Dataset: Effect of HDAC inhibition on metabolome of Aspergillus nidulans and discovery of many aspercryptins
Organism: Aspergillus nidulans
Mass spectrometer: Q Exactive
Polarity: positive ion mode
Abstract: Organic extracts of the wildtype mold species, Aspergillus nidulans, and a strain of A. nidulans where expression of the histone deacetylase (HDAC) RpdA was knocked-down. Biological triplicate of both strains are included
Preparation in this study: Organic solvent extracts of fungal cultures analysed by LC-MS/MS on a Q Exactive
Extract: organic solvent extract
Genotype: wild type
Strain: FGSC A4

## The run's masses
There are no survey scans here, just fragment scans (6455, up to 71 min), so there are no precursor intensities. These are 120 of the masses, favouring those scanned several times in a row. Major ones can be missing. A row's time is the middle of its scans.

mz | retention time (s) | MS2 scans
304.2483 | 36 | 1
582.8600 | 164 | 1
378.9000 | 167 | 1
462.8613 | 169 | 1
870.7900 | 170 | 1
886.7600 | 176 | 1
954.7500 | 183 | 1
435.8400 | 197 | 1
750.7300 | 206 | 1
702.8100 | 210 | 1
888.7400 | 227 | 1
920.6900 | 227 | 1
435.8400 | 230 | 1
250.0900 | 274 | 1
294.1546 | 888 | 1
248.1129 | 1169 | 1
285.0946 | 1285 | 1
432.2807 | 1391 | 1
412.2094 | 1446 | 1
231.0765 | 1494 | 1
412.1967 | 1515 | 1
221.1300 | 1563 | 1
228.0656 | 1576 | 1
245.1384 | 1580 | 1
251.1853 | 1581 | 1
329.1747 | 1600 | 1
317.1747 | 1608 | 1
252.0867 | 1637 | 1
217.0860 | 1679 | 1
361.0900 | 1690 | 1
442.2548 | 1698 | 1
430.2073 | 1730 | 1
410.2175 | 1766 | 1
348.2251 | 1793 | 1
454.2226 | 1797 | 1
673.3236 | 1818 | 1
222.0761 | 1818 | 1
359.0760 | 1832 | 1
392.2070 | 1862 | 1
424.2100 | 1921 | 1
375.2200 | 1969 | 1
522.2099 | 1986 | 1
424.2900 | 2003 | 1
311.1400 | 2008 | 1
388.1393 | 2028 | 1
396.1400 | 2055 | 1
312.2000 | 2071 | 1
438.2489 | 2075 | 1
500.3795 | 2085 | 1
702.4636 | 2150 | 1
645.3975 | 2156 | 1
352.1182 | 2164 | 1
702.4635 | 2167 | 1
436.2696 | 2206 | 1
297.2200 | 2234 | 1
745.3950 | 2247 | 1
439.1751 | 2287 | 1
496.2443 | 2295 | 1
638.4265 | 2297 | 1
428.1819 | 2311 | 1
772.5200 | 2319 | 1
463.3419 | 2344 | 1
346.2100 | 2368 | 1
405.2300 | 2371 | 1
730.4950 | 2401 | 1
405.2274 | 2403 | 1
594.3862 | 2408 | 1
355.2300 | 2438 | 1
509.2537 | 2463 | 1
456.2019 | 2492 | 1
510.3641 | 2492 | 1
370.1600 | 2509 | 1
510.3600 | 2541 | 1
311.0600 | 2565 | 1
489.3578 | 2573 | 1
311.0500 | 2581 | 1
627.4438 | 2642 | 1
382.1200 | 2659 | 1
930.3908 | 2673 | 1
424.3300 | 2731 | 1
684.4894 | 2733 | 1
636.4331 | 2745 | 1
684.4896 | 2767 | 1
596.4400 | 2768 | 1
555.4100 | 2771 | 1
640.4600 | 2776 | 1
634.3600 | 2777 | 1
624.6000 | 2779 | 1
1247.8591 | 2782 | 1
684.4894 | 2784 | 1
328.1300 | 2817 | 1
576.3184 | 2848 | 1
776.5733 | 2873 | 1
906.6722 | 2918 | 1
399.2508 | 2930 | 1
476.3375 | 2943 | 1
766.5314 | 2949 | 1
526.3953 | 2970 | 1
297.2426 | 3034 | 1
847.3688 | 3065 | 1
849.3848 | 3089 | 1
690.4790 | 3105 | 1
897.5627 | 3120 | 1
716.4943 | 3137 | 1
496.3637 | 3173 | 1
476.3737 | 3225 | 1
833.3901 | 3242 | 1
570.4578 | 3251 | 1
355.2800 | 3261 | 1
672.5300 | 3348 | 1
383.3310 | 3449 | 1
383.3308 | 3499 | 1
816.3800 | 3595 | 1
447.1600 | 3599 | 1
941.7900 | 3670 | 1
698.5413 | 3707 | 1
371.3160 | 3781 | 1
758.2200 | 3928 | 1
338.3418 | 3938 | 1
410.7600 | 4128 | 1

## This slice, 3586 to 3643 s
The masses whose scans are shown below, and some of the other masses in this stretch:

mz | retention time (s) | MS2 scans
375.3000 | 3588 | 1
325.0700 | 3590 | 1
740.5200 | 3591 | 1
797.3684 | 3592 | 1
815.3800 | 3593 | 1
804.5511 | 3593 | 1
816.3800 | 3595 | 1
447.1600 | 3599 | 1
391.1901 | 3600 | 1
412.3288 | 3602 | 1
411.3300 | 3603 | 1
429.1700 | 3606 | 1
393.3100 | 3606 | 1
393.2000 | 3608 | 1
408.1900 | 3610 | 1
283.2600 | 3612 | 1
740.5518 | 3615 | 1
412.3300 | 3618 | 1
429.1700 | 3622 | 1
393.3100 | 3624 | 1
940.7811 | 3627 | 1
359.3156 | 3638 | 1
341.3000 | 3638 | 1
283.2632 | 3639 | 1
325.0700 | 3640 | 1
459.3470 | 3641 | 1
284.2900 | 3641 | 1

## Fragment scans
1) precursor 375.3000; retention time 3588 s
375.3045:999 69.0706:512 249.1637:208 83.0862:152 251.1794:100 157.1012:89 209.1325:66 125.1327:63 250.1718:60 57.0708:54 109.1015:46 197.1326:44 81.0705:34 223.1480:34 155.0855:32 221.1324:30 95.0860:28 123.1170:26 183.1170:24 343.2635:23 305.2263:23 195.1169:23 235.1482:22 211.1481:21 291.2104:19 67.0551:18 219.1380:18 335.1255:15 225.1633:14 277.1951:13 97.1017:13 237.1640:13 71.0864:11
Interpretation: By mass alone: 157.1012 C12H13+, 155.0855 C12H11+, 125.1327 C9H17+, 123.1170 C9H15+, 109.1015 C8H13+, 95.0860 C7H11+, 83.0862 C6H11+, 81.0705 C6H9+, 69.0706 C5H9+, 57.0708 C4H9+. Candidate ion formulas, none certain: C23H39N2O2+, score 0.31. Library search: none.

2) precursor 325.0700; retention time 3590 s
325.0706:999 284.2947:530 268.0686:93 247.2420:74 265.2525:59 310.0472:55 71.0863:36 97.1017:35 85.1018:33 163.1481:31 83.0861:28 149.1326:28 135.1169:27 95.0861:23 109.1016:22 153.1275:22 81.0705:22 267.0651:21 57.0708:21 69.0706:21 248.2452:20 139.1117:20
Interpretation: By mass alone: 97.1017 C7H13+, 85.1018 C6H13+, 83.0861 C6H11+, 71.0863 C5H11+. No formula scored well. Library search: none.

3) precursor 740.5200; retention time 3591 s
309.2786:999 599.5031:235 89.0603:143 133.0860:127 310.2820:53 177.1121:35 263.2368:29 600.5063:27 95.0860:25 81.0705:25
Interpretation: Best ion formula, uncertain: C41H75NO8P+. This scan alone may not settle the call.
Peak assignments: m/z 309.2786 C20H37O2+; m/z 599.5031 C39H67O4+ (loss of C2H8NO4P)

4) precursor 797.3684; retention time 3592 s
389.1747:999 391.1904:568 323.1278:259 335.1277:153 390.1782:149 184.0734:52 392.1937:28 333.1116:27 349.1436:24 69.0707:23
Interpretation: Best ion formula, uncertain: C50H53O9+. Class: 2-arylbenzofuran flavonoids.
Peak assignments: m/z 323.1278 C20H19O4+; m/z 335.1277 C21H19O4+; m/z 389.1747 C25H25O4+; m/z 391.1904 C25H27O4+

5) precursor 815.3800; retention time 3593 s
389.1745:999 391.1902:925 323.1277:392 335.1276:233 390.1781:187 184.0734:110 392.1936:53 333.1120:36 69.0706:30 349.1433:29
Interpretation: Best ion formula, uncertain: C50H55O10+. This ion alone may not settle the call.
Peak assignments: m/z 323.1277 C20H19O4+; m/z 335.1276 C21H19O4+; m/z 389.1745 C25H25O4+; m/z 391.1902 C25H27O4+

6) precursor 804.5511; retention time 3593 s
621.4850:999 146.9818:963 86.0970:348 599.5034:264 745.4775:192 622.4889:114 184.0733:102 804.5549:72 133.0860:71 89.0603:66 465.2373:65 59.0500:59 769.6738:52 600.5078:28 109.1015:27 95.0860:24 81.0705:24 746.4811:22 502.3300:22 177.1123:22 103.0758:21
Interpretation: Ion C44H80NNaO8P+, likely [M+Na]+ of C44H80NO8P; structure open.
Peak assignments: m/z 59.0500 C3H7O+; m/z 86.0970 C5H12N+; m/z 146.9818 C2H5NaO4P+; m/z 745.4775 C41H71NaO8P+ (loss of C3H9N); m/z 804.5549 C44H80NNaO8P+ (precursor)

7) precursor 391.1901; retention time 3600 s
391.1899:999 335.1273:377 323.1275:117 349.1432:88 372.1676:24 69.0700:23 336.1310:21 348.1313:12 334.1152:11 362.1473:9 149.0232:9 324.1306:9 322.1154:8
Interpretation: Ion C25H27O4+, likely [M+H]+ of C25H26O4; structure open.
Peak assignments: m/z 69.0700 C5H9+; m/z 323.1275 C20H19O4+ (loss of C5H8); m/z 335.1273 C21H19O4+ (loss of C4H8); m/z 349.1432 C22H21O4+ (loss of C3H6); m/z 391.1899 C25H27O4+ (precursor)

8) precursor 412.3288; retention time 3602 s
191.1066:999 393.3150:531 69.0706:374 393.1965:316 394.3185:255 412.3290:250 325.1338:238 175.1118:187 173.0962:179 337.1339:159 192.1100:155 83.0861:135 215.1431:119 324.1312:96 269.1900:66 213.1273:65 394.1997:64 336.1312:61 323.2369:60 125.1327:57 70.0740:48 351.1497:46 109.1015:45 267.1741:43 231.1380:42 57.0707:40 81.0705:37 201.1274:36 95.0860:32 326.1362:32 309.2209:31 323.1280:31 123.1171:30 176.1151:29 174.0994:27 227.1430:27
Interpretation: By mass alone: 125.1327 C9H17+, 83.0861 C6H11+, 69.0706 C5H9+. No formula scored well. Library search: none.

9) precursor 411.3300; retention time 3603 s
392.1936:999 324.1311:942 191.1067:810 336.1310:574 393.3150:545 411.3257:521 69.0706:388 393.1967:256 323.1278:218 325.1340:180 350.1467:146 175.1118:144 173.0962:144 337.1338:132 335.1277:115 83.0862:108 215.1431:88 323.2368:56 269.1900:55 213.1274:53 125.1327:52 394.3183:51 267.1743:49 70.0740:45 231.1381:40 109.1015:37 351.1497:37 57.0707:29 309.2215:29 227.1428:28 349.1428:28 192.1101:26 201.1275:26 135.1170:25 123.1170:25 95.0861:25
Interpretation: By mass alone: 125.1327 C9H17+, 83.0862 C6H11+, 69.0706 C5H9+. No formula scored well. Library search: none.

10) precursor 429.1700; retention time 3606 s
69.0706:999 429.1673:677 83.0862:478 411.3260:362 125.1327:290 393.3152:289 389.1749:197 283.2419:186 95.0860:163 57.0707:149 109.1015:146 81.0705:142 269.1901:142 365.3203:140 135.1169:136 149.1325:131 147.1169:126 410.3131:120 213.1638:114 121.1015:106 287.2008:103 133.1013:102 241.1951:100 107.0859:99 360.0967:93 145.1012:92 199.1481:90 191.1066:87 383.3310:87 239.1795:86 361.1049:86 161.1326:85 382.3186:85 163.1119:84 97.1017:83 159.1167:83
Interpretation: By mass alone: 161.1326 C12H17+, 159.1167 C12H15+, 149.1325 C11H17+, 147.1169 C11H15+, 145.1012 C11H13+, 135.1169 C10H15+, 133.1013 C10H13+, 125.1327 C9H17+, 121.1015 C9H13+, 109.1015 C8H13+, 107.0859 C8H11+, 97.1017 C7H13+, 95.0860 C7H11+, 83.0862 C6H11+, 81.0705 C6H9+, 69.0706 C5H9+, 57.0707 C4H9+. No formula scored well. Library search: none.

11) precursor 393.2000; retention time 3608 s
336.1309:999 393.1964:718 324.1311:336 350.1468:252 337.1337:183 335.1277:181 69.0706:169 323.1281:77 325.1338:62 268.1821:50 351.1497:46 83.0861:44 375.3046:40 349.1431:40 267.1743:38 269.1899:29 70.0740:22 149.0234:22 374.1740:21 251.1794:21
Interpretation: Candidate ion formulas, none certain: C24H29N2OS+, score 0.62. Top candidate: [M+H]+ of C24H28N2OS. If C24H29N2OS+: assigned ions: 83.0861 C6H11+, 69.0706 C5H9+. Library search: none.

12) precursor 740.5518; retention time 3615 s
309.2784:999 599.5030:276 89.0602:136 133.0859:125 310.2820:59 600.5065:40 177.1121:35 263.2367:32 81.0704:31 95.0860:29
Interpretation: Ion C38H78NO12+, likely [M+NH4]+ of C38H74O12; structure open.
Chance of each structure for C38H74O12 [M+NH4]+: CCCCCCCCC=CCCCCCCCC(=O)OCCOCCOCCOCCOCCOCCOCCOCCOCCOCCO (in silico) (22%); other (78%)
Peak assignments: m/z 89.0602 C4H9O2+; m/z 133.0859 C6H13O3+; m/z 309.2784 C20H37O2+

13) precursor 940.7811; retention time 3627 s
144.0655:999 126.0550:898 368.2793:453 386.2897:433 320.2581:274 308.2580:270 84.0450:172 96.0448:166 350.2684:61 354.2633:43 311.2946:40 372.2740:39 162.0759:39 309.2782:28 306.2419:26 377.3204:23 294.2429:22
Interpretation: By mass alone: 144.0655 C6H10NO3+, 96.0448 C5H6NO+, 84.0450 C4H6NO+. Often a marker: 84.0450 (glutamate or glutamine fragment); isomers are possible. No formula scored well. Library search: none.

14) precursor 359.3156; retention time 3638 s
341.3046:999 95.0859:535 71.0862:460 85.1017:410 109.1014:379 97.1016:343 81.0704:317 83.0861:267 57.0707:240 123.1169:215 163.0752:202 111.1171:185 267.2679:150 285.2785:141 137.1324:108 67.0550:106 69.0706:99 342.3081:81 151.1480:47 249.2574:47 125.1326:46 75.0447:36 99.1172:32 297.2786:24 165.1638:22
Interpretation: C21H42O4, seen as [M+H]+: MG 18:0.
Peak assignments: m/z 57.0707 C4H9+; m/z 67.0550 C5H7+; m/z 69.0706 C5H9+; m/z 71.0862 C5H11+; m/z 75.0447 C3H7O2+; m/z 81.0704 C6H9+; m/z 83.0861 C6H11+; m/z 85.1017 C6H13+; m/z 95.0859 C7H11+; m/z 97.1016 C7H13+; m/z 99.1172 C7H15+; m/z 109.1014 C8H13+; m/z 111.1171 C8H15+; m/z 123.1169 C9H15+; m/z 125.1326 C9H17+; m/z 137.1324 C10H17+; m/z 151.1480 C11H19+; m/z 165.1638 C12H21+; m/z 249.2574 C18H33+; m/z 267.2679 C18H35O+ (loss of C3H8O3); m/z 285.2785 C18H37O2+ (loss of C3H6O2); m/z 341.3046 C21H41O3+ (loss of H2O)

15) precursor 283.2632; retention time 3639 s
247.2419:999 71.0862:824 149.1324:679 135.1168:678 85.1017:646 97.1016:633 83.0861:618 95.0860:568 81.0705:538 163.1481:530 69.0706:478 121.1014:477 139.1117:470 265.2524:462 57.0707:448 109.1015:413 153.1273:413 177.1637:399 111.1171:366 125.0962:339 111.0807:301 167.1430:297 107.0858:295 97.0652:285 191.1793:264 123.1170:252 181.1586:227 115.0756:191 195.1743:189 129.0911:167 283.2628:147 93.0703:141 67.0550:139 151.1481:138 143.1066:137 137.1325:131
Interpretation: The ion is C18H35O2+.
Peak assignments: m/z 57.0707 C4H9+; m/z 67.0550 C5H7+; m/z 69.0706 C5H9+; m/z 71.0862 C5H11+; m/z 81.0705 C6H9+; m/z 83.0861 C6H11+; m/z 85.1017 C6H13+ (loss of C12H22O2); m/z 93.0703 C7H9+; m/z 95.0860 C7H11+ (loss of C11H24O2); m/z 97.0652 C6H9O+ (loss of C12H26O); m/z 97.1016 C7H13+ (loss of C11H22O2); m/z 107.0858 C8H11+; m/z 109.1015 C8H13+ (loss of C10H22O2); m/z 111.0807 C7H11O+ (loss of C11H24O); m/z 111.1171 C8H15+ (loss of C10H20O2); m/z 115.0756 C6H11O2+ (loss of C12H24); m/z 121.1014 C9H13+; m/z 123.1170 C9H15+ (loss of C9H20O2); m/z 125.0962 C8H13O+ (loss of C10H22O); m/z 129.0911 C7H13O2+ (loss of C11H22); m/z 135.1168 C10H15+; m/z 137.1325 C10H17+ (loss of C8H18O2); m/z 139.1117 C9H15O+ (loss of C9H20O); m/z 143.1066 C8H15O2+ (loss of C10H20); m/z 149.1324 C11H17+; m/z 151.1481 C11H19+ (loss of C7H16O2); m/z 153.1273 C10H17O+ (loss of C8H18O); m/z 167.1430 C11H19O+ (loss of C7H16O); m/z 181.1586 C12H21O+ (loss of C6H14O); m/z 195.1743 C13H23O+ (loss of C5H12O); m/z 247.2419 C18H31+ (loss of 2 H2O); m/z 265.2524 C18H33O+ (loss of H2O); m/z 283.2628 C18H35O2+ (precursor)

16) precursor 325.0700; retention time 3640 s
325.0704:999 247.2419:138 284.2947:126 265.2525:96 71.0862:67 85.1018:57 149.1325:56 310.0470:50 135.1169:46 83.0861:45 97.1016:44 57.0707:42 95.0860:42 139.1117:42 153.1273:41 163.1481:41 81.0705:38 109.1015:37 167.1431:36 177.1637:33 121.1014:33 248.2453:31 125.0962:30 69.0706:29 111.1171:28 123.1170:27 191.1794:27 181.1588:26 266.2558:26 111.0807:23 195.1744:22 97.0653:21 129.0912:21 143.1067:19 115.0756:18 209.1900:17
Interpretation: By mass alone: 123.1170 C9H15+, 121.1014 C9H13+, 115.0756 C6H11O2+, 111.1171 C8H15+, 111.0807 C7H11O+, 109.1015 C8H13+, 97.1016 C7H13+, 97.0653 C6H9O+, 95.0860 C7H11+, 85.1018 C6H13+, 83.0861 C6H11+, 81.0705 C6H9+, 71.0862 C5H11+, 69.0706 C5H9+, 57.0707 C4H9+. No formula scored well. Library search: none.

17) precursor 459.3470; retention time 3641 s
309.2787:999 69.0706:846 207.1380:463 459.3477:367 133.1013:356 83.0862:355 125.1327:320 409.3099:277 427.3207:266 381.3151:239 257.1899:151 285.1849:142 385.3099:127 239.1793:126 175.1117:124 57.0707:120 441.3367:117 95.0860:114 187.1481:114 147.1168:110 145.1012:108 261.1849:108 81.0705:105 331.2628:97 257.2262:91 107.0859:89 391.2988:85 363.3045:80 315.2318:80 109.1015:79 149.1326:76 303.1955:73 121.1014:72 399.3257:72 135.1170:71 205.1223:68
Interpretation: The ion is C29H47O4+.
Peak assignments: m/z 57.0707 C4H9+; m/z 69.0706 C5H9+; m/z 81.0705 C6H9+; m/z 83.0862 C6H11+; m/z 95.0860 C7H11+; m/z 107.0859 C8H11+; m/z 109.1015 C8H13+; m/z 121.1014 C9H13+; m/z 125.1327 C9H17+; m/z 133.1013 C10H13+; m/z 135.1170 C10H15+; m/z 145.1012 C11H13+; m/z 147.1168 C11H15+; m/z 149.1326 C11H17+; m/z 175.1117 C12H15O+; m/z 187.1481 C14H19+; m/z 205.1223 C13H17O2+; m/z 207.1380 C13H19O2+; m/z 239.1793 C18H23+; m/z 257.1899 C18H25O+; m/z 257.2262 C19H29+; m/z 261.1849 C17H25O2+ (loss of C12H22O2); m/z 285.1849 C19H25O2+ (loss of C10H22O2); m/z 303.1955 C19H27O3+ (loss of C10H20O); m/z 309.2787 C20H37O2+ (loss of C9H10O2); m/z 315.2318 C21H31O2+ (loss of C8H16O2); m/z 331.2628 C22H35O2+ (loss of C7H12O2); m/z 363.3045 C27H39+; m/z 381.3151 C27H41O+ (loss of C2H6O3); m/z 385.3099 C26H41O2+ (loss of C3H6O2); m/z 391.2988 C28H39O+; m/z 399.3257 C27H43O2+ (loss of C2H4O2); m/z 409.3099 C28H41O2+; m/z 427.3207 C28H43O3+ (loss of CH4O); m/z 441.3367 C29H45O3+ (loss of H2O); m/z 459.3477 C29H47O4+ (precursor)

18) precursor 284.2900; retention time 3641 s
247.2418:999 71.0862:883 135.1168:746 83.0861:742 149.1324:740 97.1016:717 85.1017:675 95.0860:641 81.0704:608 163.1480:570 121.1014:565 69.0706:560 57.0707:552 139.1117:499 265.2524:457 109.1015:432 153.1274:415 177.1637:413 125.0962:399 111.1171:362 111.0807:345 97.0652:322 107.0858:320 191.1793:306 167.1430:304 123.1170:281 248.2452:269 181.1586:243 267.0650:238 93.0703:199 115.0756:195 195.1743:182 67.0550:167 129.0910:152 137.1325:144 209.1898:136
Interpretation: By mass alone: 83.0861 C6H11+, 81.0704 C6H9+, 71.0862 C5H11+, 69.0706 C5H9+, 67.0550 C5H7+, 57.0707 C4H9+. No formula scored well. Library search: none.

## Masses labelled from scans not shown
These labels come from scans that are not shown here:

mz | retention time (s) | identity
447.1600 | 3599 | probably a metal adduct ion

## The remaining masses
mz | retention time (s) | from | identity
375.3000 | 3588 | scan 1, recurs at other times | unknown (perhaps background, or a peak's tail)
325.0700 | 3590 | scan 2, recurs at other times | unknown (perhaps background, or a peak's tail)
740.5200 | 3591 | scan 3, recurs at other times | tentatively C41H75NO8P+ (perhaps background, or a peak's tail)
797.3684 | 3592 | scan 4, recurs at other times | tentatively C50H53O9+ (perhaps background, or a peak's tail)
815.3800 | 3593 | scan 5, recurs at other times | tentatively C50H55O10+ (perhaps background, or a peak's tail)
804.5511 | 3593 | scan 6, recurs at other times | probably C44H80NO8P [M+Na]+ (perhaps background, or a peak's tail)
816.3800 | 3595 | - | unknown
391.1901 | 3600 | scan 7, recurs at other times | probably C25H26O4 [M+H]+ (perhaps background, or a peak's tail)
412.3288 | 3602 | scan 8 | unknown
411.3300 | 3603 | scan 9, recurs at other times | unknown (perhaps background, or a peak's tail)
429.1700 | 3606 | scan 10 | unknown
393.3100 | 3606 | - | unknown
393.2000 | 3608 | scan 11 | unknown
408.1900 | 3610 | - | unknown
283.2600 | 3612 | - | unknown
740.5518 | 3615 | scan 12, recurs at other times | probably C38H74O12 [M+NH4]+ (perhaps background, or a peak's tail)
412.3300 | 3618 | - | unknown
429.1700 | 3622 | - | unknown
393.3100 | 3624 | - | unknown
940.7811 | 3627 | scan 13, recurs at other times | unknown (perhaps background, or a peak's tail)
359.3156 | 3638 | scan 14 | putatively MG 18:0, C21H42O4 [M+H]+
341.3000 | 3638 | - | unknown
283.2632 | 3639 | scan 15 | C18H35O2+
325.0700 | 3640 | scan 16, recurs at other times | unknown (perhaps background, or a peak's tail)
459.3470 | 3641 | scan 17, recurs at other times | C29H47O4+ (perhaps background, or a peak's tail)
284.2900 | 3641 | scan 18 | unknown